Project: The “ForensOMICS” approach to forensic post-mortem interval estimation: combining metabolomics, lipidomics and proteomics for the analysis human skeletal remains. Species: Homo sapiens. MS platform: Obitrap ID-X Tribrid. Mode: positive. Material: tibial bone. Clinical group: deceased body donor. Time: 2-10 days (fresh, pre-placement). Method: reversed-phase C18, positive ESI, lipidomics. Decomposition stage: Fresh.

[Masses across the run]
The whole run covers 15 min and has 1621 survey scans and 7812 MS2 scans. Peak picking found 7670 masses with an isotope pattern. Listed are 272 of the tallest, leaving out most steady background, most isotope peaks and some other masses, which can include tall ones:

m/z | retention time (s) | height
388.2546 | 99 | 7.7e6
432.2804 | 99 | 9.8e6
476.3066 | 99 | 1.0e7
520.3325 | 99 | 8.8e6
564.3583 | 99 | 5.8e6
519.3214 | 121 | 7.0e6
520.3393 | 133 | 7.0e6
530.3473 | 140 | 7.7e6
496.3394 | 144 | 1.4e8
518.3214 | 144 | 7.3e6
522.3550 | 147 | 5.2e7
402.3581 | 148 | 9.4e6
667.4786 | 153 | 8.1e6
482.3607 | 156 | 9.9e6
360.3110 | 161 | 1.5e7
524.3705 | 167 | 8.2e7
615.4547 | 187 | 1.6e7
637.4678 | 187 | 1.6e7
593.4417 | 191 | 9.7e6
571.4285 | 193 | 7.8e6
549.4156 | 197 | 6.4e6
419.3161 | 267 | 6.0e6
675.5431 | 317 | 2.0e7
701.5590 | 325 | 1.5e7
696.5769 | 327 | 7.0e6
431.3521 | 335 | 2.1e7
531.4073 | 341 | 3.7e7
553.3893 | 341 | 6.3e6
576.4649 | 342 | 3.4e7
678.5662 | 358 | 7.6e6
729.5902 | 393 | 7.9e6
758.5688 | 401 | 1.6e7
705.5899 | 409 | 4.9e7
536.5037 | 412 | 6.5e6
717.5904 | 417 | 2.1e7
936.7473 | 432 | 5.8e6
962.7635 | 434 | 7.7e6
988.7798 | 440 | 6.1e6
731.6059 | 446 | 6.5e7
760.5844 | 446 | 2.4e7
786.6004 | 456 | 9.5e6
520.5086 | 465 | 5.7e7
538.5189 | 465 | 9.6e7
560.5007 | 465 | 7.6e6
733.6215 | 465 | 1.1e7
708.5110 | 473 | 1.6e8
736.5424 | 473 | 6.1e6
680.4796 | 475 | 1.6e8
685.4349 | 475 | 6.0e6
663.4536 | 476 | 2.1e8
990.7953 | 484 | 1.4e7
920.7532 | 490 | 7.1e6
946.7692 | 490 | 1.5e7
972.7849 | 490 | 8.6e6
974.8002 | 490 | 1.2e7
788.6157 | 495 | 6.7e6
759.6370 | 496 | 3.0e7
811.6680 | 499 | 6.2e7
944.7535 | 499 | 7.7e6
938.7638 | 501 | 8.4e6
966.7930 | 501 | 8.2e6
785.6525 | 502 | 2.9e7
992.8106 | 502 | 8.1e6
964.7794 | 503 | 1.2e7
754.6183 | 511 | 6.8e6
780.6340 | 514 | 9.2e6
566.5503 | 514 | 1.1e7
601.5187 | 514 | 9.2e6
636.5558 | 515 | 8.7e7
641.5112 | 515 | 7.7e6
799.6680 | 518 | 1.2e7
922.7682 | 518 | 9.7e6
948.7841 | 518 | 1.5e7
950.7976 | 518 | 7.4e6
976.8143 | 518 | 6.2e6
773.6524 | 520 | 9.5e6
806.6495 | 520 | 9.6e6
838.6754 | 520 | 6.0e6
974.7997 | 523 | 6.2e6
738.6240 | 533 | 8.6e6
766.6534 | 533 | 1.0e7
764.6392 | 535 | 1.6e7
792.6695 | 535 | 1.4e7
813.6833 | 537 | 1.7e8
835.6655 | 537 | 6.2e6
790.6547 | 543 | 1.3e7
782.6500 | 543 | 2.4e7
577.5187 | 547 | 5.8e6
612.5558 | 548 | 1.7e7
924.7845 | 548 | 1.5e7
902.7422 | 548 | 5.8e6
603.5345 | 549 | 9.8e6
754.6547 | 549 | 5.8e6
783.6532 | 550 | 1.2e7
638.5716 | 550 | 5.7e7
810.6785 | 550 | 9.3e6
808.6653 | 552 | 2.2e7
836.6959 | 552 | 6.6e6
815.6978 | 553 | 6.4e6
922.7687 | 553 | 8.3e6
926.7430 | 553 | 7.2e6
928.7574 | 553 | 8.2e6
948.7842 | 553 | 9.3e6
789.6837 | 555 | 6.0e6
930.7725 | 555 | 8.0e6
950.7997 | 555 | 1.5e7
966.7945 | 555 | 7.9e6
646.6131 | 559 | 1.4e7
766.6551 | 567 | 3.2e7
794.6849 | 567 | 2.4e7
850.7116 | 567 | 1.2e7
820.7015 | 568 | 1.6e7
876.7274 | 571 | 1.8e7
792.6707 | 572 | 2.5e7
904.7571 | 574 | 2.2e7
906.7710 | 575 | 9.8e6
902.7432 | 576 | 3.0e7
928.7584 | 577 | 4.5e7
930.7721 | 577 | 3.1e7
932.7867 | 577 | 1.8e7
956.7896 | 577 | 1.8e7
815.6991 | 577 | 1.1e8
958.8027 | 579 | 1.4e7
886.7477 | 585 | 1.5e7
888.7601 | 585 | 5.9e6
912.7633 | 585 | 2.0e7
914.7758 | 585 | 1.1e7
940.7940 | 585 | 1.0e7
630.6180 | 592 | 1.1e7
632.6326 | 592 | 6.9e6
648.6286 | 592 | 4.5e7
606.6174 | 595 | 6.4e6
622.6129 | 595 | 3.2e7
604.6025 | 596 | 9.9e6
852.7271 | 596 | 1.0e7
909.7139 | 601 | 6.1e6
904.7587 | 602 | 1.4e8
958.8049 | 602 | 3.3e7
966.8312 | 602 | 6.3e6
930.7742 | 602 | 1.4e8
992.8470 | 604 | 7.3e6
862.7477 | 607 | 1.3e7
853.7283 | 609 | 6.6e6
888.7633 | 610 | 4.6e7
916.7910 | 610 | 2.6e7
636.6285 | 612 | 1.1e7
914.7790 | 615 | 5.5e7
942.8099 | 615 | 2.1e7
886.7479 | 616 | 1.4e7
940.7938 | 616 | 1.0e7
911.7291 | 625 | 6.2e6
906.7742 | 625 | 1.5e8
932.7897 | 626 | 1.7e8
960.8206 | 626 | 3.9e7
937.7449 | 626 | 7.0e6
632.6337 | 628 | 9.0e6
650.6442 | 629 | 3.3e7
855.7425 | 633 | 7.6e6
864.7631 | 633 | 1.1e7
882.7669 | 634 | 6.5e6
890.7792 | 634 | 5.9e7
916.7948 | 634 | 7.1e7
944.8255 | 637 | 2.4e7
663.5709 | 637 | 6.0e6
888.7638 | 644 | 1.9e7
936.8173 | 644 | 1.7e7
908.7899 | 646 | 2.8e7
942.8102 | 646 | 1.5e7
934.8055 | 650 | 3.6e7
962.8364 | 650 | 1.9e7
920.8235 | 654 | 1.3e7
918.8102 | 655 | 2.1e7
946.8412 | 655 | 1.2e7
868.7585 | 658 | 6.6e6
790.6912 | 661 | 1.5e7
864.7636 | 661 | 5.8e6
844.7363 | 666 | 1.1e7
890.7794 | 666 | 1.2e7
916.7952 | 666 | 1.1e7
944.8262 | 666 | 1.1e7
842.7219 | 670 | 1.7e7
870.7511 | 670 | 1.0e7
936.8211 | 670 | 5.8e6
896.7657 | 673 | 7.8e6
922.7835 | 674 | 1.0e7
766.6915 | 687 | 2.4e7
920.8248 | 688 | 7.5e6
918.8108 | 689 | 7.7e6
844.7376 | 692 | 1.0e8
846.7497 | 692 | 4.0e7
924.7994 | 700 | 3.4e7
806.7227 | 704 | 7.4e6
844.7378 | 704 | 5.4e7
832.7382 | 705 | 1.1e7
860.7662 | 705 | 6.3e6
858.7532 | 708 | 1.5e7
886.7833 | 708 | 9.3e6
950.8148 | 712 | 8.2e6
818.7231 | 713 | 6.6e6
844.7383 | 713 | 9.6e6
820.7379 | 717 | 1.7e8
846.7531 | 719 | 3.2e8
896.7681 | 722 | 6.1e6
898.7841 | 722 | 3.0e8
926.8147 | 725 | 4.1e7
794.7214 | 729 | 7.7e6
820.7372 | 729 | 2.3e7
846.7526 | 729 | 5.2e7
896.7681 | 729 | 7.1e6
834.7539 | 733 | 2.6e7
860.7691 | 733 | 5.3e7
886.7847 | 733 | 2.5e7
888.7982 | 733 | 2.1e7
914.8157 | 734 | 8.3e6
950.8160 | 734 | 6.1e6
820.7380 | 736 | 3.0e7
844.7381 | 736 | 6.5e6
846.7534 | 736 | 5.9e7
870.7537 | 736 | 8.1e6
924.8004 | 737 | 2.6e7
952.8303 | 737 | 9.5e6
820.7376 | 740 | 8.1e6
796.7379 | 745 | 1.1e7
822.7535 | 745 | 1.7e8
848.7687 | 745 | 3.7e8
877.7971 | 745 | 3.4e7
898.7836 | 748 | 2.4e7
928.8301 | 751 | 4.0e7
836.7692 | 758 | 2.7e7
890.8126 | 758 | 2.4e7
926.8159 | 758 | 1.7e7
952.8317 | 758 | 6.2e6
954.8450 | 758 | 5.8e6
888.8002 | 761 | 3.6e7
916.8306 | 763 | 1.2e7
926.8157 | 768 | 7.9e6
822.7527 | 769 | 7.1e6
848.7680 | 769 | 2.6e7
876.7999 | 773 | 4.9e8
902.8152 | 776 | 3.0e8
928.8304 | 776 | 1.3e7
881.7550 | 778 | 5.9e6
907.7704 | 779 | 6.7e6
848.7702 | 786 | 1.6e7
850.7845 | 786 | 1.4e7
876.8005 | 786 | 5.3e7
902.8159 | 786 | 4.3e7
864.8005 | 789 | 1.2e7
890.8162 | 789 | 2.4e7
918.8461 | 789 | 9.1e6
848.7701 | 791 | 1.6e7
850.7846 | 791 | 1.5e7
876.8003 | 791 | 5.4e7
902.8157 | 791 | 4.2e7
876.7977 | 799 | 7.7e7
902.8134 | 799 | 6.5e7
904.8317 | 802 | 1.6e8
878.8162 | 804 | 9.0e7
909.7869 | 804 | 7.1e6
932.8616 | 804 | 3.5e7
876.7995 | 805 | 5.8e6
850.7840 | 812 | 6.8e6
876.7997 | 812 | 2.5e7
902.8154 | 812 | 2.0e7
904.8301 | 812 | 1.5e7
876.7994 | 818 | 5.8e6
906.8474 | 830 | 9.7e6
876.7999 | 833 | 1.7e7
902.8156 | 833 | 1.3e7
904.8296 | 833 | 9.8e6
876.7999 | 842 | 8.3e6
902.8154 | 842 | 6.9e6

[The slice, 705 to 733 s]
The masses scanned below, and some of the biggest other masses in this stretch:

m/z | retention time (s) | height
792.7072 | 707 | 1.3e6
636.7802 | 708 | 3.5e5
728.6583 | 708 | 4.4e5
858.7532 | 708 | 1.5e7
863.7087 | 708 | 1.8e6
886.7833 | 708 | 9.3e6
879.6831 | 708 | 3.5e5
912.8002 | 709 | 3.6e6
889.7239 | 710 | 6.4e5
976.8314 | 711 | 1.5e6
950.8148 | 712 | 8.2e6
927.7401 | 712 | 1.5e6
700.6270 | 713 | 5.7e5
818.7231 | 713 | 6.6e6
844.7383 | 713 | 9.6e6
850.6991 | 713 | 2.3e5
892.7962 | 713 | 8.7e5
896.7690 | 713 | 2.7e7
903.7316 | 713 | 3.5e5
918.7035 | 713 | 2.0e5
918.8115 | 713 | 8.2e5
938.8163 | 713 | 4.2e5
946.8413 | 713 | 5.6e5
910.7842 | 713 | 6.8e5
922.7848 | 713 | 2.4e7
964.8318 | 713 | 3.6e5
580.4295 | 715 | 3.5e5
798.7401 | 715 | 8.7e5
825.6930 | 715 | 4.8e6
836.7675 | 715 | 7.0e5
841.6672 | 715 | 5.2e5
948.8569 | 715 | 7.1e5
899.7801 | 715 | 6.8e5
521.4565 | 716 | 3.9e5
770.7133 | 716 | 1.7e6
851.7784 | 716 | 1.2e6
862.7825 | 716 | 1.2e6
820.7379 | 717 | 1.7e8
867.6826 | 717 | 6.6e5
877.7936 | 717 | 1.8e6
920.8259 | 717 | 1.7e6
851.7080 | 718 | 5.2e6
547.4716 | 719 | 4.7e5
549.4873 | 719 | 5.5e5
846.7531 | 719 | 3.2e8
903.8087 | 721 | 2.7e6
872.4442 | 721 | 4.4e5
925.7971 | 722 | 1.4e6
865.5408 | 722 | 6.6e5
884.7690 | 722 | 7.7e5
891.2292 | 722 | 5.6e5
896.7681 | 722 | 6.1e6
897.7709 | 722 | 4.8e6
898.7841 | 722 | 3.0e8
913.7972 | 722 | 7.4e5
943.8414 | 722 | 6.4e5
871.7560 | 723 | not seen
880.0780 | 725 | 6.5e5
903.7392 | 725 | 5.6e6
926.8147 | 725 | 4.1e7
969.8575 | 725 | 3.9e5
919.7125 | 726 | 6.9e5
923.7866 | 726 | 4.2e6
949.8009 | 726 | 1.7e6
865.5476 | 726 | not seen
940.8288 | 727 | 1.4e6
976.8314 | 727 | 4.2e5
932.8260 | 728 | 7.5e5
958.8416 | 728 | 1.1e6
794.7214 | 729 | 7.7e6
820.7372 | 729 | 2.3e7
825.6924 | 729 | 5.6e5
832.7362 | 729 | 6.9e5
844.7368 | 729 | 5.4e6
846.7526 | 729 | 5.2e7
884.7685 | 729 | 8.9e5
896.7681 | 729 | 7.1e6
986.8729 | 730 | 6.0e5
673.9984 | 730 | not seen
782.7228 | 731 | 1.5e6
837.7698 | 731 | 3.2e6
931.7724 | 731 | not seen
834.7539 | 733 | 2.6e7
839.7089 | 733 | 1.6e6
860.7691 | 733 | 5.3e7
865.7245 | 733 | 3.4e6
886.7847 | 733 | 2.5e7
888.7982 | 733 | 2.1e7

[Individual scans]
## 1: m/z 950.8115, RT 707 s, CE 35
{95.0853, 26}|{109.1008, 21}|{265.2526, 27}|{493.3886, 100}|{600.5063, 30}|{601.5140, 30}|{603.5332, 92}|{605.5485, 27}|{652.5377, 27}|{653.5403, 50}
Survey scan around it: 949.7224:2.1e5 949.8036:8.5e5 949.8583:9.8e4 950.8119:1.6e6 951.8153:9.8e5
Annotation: Level 3: TG 58:7 | C61H104O6 | [M+NH4]+. Sum composition; the individual chains are not resolved.
Peak assignments: 95.0853 C7H11+ | 109.1008 C8H13+ | 265.2526 C18H33O+ | 493.3886 C30H53O5+ | 603.5332 C39H71O4+ | 605.5485 C39H73O4+

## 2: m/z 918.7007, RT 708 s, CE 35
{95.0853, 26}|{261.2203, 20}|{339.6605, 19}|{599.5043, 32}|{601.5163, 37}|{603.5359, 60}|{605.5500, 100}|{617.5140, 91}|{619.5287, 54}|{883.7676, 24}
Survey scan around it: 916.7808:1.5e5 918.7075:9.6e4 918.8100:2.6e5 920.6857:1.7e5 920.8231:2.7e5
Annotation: By mass alone: 95.0853 C7H11+. The spectrum may be mixed.

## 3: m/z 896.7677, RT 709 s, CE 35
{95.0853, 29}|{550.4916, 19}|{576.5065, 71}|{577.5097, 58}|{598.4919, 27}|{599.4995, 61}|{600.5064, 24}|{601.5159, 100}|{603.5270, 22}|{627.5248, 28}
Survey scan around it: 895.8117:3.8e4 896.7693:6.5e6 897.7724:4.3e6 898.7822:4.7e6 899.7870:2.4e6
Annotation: The ion is C55H103NNaO6+. Another ion of the same compound would help confirm this.
Peak assignments: 95.0853 C7H11+ | 598.4919 C37H67NaO4+• | 599.4995 C37H68NaO4+

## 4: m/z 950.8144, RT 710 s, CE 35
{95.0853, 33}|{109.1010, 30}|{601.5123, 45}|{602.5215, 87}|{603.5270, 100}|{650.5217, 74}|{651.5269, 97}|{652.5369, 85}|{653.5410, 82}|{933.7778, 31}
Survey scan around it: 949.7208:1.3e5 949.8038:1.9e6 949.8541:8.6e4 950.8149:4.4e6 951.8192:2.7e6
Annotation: The ion is C61H108NO6+. This scan alone may not settle the call.

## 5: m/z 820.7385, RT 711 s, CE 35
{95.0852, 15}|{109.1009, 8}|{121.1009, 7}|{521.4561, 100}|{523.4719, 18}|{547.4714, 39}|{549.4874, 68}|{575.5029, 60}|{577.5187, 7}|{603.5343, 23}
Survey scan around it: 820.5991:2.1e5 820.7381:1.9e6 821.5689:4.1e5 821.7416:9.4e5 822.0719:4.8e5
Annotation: triacylglycerol; TG 48:2; C51H94O6; [M+NH4]+. Sum composition; the individual chains are not resolved.
Peak assignments: 95.0852 C7H11+ | 109.1009 C8H13+ | 121.1009 C9H13+ | 521.4561 C33H61O4+ | 523.4719 C33H63O4+ | 547.4714 C35H63O4+ | 549.4874 C35H65O4+ | 575.5029 C37H67O4+ | 577.5187 C37H69O4+ | 603.5343 C39H71O4+

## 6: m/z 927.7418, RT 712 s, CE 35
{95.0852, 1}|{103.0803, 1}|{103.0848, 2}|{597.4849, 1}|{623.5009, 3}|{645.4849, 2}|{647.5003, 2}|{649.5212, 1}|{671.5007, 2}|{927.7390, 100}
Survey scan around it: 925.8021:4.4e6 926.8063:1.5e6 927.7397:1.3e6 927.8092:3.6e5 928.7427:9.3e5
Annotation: Likely formula C59H100O6 ([M+Na]+, ion C59H100NaO6+).
Peak assignments: 95.0852 C7H11+ | 671.5007 C43H68NaO4+ | 927.7390 precursor

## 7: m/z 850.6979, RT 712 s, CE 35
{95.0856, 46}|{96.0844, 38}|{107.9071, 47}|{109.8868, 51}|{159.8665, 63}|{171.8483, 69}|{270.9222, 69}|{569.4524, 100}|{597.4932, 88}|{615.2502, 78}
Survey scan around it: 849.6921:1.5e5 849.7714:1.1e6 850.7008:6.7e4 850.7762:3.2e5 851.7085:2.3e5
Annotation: Ion formula probably C55H93O6+. What was isolated is the M+1 isotope of that ion. The spectrum may be mixed.

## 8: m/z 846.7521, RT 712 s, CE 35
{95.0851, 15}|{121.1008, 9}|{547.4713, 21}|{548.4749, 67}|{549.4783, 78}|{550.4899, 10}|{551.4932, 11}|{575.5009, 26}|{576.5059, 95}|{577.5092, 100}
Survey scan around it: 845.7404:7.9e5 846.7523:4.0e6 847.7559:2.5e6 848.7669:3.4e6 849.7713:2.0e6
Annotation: Lipid: TG 50:3 (C53H96O6, [M+NH4]+). Sum composition; the individual chains are not resolved.
Peak assignments: 95.0851 C7H11+ | 121.1008 C9H13+ | 547.4713 C35H63O4+ | 575.5009 C37H67O4+

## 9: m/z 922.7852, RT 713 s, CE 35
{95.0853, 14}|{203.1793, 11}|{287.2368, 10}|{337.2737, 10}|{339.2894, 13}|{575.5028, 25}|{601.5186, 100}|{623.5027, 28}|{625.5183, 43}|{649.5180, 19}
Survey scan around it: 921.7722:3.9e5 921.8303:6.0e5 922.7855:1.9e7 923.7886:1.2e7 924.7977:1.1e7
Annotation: Comes out with scan 6, and the two masses fit one molecule, C59H100O6, as [M+Na]+ there and [M+NH4]+ here. Lipid: TG 56:7 (C59H100O6, [M+NH4]+). Sum composition; the individual chains are not resolved.
Peak assignments: 95.0853 C7H11+ | 203.1793 C15H23+ | 287.2368 C20H31O+ | 337.2737 C21H37O3+ | 339.2894 C21H39O3+ | 575.5028 C37H67O4+ | 601.5186 C39H69O4+ | 623.5027 C41H67O4+ | 625.5183 C41H69O4+ | 649.5180 C43H69O4+

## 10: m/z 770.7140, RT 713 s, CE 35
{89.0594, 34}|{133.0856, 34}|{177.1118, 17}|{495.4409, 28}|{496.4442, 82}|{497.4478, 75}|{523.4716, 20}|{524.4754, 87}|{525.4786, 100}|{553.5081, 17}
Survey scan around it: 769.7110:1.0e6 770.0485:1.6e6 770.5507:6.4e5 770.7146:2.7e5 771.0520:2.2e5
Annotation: By mass alone: 133.0856 C6H13O3+, 89.0594 C4H9O2+. Commonly read as 133.0856 (polyethylene glycol unit), 89.0594 (polyethylene glycol unit), though other structures fit. The spectrum may be mixed.

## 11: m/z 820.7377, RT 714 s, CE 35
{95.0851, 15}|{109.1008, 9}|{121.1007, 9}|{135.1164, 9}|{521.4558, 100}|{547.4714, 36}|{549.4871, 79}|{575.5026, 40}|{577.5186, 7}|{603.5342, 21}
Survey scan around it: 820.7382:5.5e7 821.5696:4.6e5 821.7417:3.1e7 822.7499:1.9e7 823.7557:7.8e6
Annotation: triacylglycerol; TG 48:2; C51H94O6; [M+NH4]+. Only the total of carbons and double bonds is known.
Peak assignments: 95.0851 C7H11+ | 109.1008 C8H13+ | 121.1007 C9H13+ | 135.1164 C10H15+ | 521.4558 C33H61O4+ | 547.4714 C35H63O4+ | 549.4871 C35H65O4+ | 575.5026 C37H67O4+ | 577.5186 C37H69O4+ | 603.5342 C39H71O4+

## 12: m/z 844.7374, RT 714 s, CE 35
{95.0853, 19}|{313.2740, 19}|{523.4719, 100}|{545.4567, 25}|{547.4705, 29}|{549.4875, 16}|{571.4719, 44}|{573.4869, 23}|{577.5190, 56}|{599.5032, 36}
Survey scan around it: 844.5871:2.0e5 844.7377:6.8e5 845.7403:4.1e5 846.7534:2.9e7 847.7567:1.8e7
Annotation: Ion formula probably C53H98NO6+.
Peak assignments: 95.0853 C7H11+ | 313.2740 C19H37O3+ | 523.4719 C33H63O4+ | 545.4567 C35H61O4+ | 547.4705 C35H63O4+ | 549.4875 C35H65O4+ | 571.4719 C37H63O4+ | 573.4869 C37H65O4+ | 577.5190 C37H69O4+ | 599.5032 C39H67O4+

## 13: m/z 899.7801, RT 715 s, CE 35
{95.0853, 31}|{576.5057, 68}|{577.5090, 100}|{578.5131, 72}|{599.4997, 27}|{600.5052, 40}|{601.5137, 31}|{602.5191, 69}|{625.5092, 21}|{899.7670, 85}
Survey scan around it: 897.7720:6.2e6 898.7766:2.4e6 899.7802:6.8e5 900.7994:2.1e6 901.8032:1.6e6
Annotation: The ion is C56H103N2O6+. Another ion of the same compound would help confirm this.
Peak assignments: 95.0853 C7H11+ | 578.5131 C36H68NO4+ | 601.5137 C34H69N2O6+

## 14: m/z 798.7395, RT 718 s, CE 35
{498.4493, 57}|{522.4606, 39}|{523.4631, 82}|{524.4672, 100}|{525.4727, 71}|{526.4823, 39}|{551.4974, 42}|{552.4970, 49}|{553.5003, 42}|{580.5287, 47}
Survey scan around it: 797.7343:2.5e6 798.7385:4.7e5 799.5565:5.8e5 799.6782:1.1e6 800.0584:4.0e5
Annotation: Not annotated.

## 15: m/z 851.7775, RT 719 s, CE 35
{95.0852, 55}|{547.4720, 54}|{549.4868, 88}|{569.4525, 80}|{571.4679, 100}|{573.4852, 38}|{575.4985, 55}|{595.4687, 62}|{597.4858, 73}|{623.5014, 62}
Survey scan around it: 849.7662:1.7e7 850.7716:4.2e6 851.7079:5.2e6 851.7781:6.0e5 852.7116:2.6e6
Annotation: Ion formula probably C52H103N2O6+. Another ion of the same compound would help confirm this. The spectrum may be mixed.
Peak assignments: 95.0852 C7H11+ | 549.4868 C35H65O4+ | 569.4525 C32H61N2O6+ | 571.4679 C32H63N2O6+ | 575.4985 C32H67N2O6+

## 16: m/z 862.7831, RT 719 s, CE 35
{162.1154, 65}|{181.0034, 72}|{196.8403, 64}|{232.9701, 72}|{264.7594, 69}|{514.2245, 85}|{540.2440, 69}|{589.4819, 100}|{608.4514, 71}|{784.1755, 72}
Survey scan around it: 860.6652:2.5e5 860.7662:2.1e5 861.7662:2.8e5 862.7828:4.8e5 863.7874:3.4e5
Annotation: Ion formula probably C54H104NO6+. This scan alone may not settle the call. Some main peaks are unassigned, so the spectrum may be mixed.

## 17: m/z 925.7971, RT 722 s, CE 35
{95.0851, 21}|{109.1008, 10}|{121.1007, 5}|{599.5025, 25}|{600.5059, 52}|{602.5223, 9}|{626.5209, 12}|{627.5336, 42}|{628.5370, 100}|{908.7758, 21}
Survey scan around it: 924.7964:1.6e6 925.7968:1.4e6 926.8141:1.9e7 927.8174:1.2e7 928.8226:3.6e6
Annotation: Ion formula probably C58H105N2O6+. Another ion of the same compound would help confirm this.
Peak assignments: 95.0851 C7H11+ | 109.1008 C8H13+ | 121.1007 C9H13+ | 599.5025 C39H67O4+ | 627.5336 C41H71O4+

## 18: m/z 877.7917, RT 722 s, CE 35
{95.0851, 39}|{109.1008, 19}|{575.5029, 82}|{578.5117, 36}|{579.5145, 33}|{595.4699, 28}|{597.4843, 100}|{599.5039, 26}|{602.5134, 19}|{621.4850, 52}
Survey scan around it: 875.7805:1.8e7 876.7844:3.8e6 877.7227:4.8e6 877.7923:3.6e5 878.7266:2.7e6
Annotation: Ion formula probably C54H105N2O6+. Another ion of the same compound would help confirm this. The spectrum may be mixed.
Peak assignments: 95.0851 C7H11+ | 109.1008 C8H13+ | 575.5029 C37H67O4+ | 578.5117 C36H68NO4+ | 597.4843 C34H65N2O6+

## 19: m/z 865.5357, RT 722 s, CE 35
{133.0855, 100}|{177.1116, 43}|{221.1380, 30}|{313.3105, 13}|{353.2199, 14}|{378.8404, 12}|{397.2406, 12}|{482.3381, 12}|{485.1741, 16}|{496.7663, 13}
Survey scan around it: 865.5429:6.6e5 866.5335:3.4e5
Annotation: By mass alone: 133.0855 C6H13O3+. Commonly read as 133.0855 (polyethylene glycol unit), though other structures fit.

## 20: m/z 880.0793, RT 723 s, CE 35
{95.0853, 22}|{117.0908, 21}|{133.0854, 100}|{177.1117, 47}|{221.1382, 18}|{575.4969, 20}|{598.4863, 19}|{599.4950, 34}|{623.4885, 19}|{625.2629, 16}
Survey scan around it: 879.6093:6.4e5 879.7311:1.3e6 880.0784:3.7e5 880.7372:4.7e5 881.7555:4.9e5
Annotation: By mass alone: 133.0854 C6H13O3+, 117.0908 C6H13O2+, 95.0853 C7H11+. Commonly read as 133.0854 (polyethylene glycol unit), though other structures fit. The spectrum may be mixed.

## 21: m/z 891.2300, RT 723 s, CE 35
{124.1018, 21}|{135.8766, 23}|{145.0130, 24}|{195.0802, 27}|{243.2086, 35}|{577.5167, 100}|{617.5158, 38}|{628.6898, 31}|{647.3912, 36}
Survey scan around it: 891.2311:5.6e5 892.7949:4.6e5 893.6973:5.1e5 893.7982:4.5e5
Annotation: Ion formula probably C42H44NaO20+. Some main peaks are unassigned, so the spectrum may be mixed.

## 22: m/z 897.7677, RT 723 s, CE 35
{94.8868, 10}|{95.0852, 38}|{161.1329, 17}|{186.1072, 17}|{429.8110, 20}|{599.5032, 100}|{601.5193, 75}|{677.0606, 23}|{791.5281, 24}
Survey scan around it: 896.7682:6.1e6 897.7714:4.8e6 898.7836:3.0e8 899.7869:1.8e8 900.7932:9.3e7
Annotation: Likely formula C61H104O6 ([M+H-2H2O]+, ion C61H101O4+).
Peak assignments: 95.0852 C7H11+ | 161.1329 C12H17+ | 599.5032 C39H67O4+ | 601.5193 C39H69O4+

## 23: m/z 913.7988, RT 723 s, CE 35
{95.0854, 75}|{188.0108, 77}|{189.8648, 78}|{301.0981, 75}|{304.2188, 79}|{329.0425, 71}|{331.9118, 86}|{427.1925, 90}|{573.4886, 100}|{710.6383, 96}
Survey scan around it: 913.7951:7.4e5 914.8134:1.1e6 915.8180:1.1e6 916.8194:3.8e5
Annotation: Ion formula probably C57H105N2O6+. Another ion of the same compound would help confirm this.

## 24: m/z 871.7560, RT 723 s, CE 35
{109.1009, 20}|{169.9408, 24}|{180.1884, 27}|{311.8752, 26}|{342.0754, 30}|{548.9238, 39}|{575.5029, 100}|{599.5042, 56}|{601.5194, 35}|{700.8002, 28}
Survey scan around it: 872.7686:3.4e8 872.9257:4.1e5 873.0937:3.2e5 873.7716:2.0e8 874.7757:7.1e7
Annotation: The ion is C55H100NO6+. What was isolated is the M+1 isotope of that ion.

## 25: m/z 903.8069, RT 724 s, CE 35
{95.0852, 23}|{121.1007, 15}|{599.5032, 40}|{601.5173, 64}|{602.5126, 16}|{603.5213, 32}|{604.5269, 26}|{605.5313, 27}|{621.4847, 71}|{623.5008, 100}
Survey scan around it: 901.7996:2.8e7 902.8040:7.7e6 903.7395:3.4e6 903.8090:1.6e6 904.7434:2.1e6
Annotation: By mass alone: 121.1007 C9H13+, 95.0852 C7H11+. The spectrum may be mixed.

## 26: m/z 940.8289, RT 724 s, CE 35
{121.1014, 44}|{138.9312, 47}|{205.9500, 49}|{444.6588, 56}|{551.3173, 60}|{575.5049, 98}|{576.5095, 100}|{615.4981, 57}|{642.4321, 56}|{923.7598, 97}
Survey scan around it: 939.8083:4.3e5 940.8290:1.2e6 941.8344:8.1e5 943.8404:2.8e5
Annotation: The ion is C60H110NO6+. This scan alone may not settle the call.

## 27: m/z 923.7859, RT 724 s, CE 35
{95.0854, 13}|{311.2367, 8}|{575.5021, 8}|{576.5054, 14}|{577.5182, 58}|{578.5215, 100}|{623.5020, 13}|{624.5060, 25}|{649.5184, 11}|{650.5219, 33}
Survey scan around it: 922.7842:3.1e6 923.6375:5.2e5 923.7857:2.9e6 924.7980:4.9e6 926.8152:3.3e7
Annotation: The ion is C59H104NO6+. What was isolated is the M+1 isotope of that ion.

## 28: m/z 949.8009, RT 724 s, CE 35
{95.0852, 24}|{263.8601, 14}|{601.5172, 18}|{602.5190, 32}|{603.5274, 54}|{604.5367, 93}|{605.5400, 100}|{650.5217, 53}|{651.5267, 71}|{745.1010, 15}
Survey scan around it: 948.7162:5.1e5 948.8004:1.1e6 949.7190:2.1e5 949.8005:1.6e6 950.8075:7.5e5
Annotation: The ion is C61H106NO6+. What was isolated is the M+1 isotope of that ion.

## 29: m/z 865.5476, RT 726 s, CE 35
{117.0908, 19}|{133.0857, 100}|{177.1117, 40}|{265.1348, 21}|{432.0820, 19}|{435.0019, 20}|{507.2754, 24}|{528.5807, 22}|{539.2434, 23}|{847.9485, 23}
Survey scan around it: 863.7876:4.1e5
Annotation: By mass alone: 133.0857 C6H13O3+, 117.0908 C6H13O2+. Commonly read as 133.0857 (polyethylene glycol unit), though other structures fit.

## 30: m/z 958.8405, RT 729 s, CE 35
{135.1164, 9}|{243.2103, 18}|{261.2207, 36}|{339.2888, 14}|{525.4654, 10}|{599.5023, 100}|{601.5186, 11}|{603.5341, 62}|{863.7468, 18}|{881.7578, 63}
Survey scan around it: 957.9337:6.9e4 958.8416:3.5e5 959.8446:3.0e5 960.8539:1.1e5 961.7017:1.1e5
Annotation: By mass alone: 135.1164 C10H15+.

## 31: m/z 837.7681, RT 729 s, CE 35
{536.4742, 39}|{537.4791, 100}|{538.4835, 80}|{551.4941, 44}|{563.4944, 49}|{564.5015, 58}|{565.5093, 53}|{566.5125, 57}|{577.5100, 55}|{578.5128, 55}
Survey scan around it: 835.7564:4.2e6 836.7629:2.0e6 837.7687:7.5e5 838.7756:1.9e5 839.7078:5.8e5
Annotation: The ion is C51H101N2O6+. Another ion of the same compound would help confirm this.

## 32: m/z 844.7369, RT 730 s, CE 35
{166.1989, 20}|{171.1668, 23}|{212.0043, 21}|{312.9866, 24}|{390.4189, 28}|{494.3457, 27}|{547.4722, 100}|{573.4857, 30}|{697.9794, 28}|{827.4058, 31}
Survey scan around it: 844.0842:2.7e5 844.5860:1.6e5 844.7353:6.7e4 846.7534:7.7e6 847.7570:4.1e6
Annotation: Ion formula probably C53H98NO6+. The spectrum may be mixed.

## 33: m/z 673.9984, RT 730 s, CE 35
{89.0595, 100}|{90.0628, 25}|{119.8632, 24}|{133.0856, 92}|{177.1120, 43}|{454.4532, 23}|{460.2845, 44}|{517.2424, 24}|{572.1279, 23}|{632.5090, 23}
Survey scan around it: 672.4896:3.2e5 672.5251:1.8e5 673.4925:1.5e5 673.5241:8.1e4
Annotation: By mass alone: 133.0856 C6H13O3+, 89.0595 C4H9O2+. Commonly read as 133.0856 (polyethylene glycol unit), 89.0595 (polyethylene glycol unit), though other structures fit.

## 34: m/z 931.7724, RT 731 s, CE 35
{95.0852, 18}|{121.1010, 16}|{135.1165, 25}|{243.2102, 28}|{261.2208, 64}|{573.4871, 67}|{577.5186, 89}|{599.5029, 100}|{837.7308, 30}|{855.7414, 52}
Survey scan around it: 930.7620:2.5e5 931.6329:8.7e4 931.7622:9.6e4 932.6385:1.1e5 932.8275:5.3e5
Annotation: Ion formula probably C59H104NaO6+.
Peak assignments: 95.0852 C7H11+ | 121.1010 C9H13+ | 135.1165 C10H15+ | 243.2102 C18H27+ | 261.2208 C18H29O+ | 573.4871 C37H65O4+ | 577.5186 C37H69O4+ | 599.5029 C39H67O4+

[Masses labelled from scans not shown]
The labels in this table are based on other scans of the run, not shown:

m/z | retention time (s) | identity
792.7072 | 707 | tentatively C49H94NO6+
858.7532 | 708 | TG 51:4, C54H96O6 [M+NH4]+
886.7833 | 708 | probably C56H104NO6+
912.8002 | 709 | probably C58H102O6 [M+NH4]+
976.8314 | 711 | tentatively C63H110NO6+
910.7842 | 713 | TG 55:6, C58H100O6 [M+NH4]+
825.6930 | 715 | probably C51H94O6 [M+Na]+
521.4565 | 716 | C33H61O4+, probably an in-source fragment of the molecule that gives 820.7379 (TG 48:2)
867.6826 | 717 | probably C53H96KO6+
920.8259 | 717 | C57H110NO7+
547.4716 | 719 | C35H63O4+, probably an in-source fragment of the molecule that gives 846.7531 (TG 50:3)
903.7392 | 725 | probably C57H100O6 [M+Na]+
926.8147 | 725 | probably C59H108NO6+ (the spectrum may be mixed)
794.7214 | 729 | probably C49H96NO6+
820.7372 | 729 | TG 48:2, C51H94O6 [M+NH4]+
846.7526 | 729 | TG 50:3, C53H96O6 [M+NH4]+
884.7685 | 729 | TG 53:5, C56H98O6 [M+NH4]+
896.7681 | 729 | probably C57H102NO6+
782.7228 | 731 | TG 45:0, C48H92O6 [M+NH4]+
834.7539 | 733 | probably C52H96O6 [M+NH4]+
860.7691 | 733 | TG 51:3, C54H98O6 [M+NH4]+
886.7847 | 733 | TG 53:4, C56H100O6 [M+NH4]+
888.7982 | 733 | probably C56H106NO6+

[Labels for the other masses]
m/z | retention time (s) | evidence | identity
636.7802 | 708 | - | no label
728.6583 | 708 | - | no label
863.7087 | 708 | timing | probably [M+Na]+ of the molecule that gives 858.7532 (TG 51:4)
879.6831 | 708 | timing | probably [M+K]+ of the molecule that gives 858.7532 (TG 51:4)
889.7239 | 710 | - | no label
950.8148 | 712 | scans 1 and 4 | TG 58:7, C61H104O6 [M+NH4]+
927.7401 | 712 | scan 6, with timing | probably [M+Na]+ of the molecule that gives 922.7848 (TG 56:7)
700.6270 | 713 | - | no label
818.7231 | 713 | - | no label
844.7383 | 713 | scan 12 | tentatively C53H98NO6+
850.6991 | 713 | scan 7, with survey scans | probably an isotope peak of 849.6938
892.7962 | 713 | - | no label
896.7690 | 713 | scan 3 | probably C55H103NNaO6+
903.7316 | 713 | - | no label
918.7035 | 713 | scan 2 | no label
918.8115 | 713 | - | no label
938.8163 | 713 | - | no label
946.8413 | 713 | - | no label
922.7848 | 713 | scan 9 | TG 56:7, C59H100O6 [M+NH4]+
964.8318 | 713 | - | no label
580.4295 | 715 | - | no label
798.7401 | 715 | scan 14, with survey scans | probably an isotope peak of 794.7223
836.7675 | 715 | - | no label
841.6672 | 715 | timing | probably [M+K]+ of the molecule that gives 825.6930 (C51H94O6)
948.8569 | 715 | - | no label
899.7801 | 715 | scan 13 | probably C56H103N2O6+
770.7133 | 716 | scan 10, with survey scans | probably an isotope peak of 768.7068
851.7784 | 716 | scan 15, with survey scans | probably an isotope peak of 850.7733, and not the ion that its scan alone suggests
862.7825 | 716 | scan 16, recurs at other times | tentatively C54H104NO6+ (the spectrum may be mixed) (perhaps background, or a peak's tail)
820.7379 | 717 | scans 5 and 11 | TG 48:2, C51H94O6 [M+NH4]+
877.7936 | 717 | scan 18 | tentatively C54H105N2O6+ (the spectrum may be mixed)
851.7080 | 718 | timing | probably [M+Na]+ of the molecule that gives 846.7531 (TG 50:3)
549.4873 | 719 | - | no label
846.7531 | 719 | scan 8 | TG 50:3, C53H96O6 [M+NH4]+
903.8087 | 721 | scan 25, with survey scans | probably an isotope peak of 898.7841
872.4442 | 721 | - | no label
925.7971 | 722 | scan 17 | tentatively C58H105N2O6+
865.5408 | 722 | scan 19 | no label
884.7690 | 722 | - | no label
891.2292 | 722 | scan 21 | tentatively C42H44NaO20+ (the spectrum may be mixed)
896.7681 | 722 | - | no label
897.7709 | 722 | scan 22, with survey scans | probably an isotope peak of 896.7681, and not the ion that its scan alone suggests
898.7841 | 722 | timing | probably [M+NH4]+ of the molecule that gives 903.7392 (C57H100O6)
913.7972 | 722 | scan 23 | tentatively C57H105N2O6+
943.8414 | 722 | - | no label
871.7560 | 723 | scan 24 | perhaps an isotope peak of C55H100NO6+ (not in the survey scan, so doubtful)
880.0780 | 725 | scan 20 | no label
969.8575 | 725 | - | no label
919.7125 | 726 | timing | probably [M+K]+ of the molecule that gives 903.7392 (C57H100O6)
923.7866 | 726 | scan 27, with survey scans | probably an isotope peak of 922.7841
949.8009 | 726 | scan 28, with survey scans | probably an isotope peak of 948.7999
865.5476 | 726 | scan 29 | no label
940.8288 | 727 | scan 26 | probably C60H110NO6+
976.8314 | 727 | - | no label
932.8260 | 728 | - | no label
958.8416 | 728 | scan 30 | no label
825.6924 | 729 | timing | probably [M+Na]+ of the molecule that gives 820.7372 (TG 48:2)
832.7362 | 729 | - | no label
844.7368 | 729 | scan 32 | tentatively C53H98NO6+ (the spectrum may be mixed)
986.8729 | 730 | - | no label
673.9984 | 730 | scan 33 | no label
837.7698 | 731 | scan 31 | probably C51H101N2O6+
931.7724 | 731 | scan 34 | tentatively C59H104NaO6+ (not in the survey scan, so doubtful)
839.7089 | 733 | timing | probably [M+Na]+ of the molecule that gives 834.7539 (C52H96O6)
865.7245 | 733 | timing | probably [M+Na]+ of the molecule that gives 860.7691 (TG 51:3)

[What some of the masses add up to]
- At 708 s, 3 masses probably come from one molecule, TG 51:4 (C54H96O6): 858.7532 [M+NH4]+, 863.7087 [M+Na]+ and 879.6831 [M+K]+.
- At 713 s, 2 masses probably come from one molecule, TG 56:7 (C59H100O6): 922.7848 [M+NH4]+ and 927.7401 [M+Na]+.
- At 715 s, 2 masses probably come from one molecule, C51H94O6: 825.6930 [M+Na]+ and 841.6672 [M+K]+.
- At 717 s, 2 masses probably come from one molecule, TG 48:2 (C51H94O6): 820.7379 [M+NH4]+ and 521.4565 fragment.
- At 719 s, 3 masses probably come from one molecule, TG 50:3 (C53H96O6): 846.7531 [M+NH4]+, 851.7080 [M+Na]+ and 547.4716 fragment.
- At 725 s, 3 masses probably come from one molecule, C57H100O6: 903.7392 [M+Na]+, 898.7841 [M+NH4]+ and 919.7125 [M+K]+.
- At 729 s, 2 masses probably come from one molecule, TG 48:2 (C51H94O6): 820.7372 [M+NH4]+ and 825.6924 [M+Na]+.
- At 733 s, 2 masses probably come from one molecule, C52H96O6: 834.7539 [M+NH4]+ and 839.7089 [M+Na]+.
- At 733 s, 2 masses probably come from one molecule, TG 51:3 (C54H98O6): 860.7691 [M+NH4]+ and 865.7245 [M+Na]+.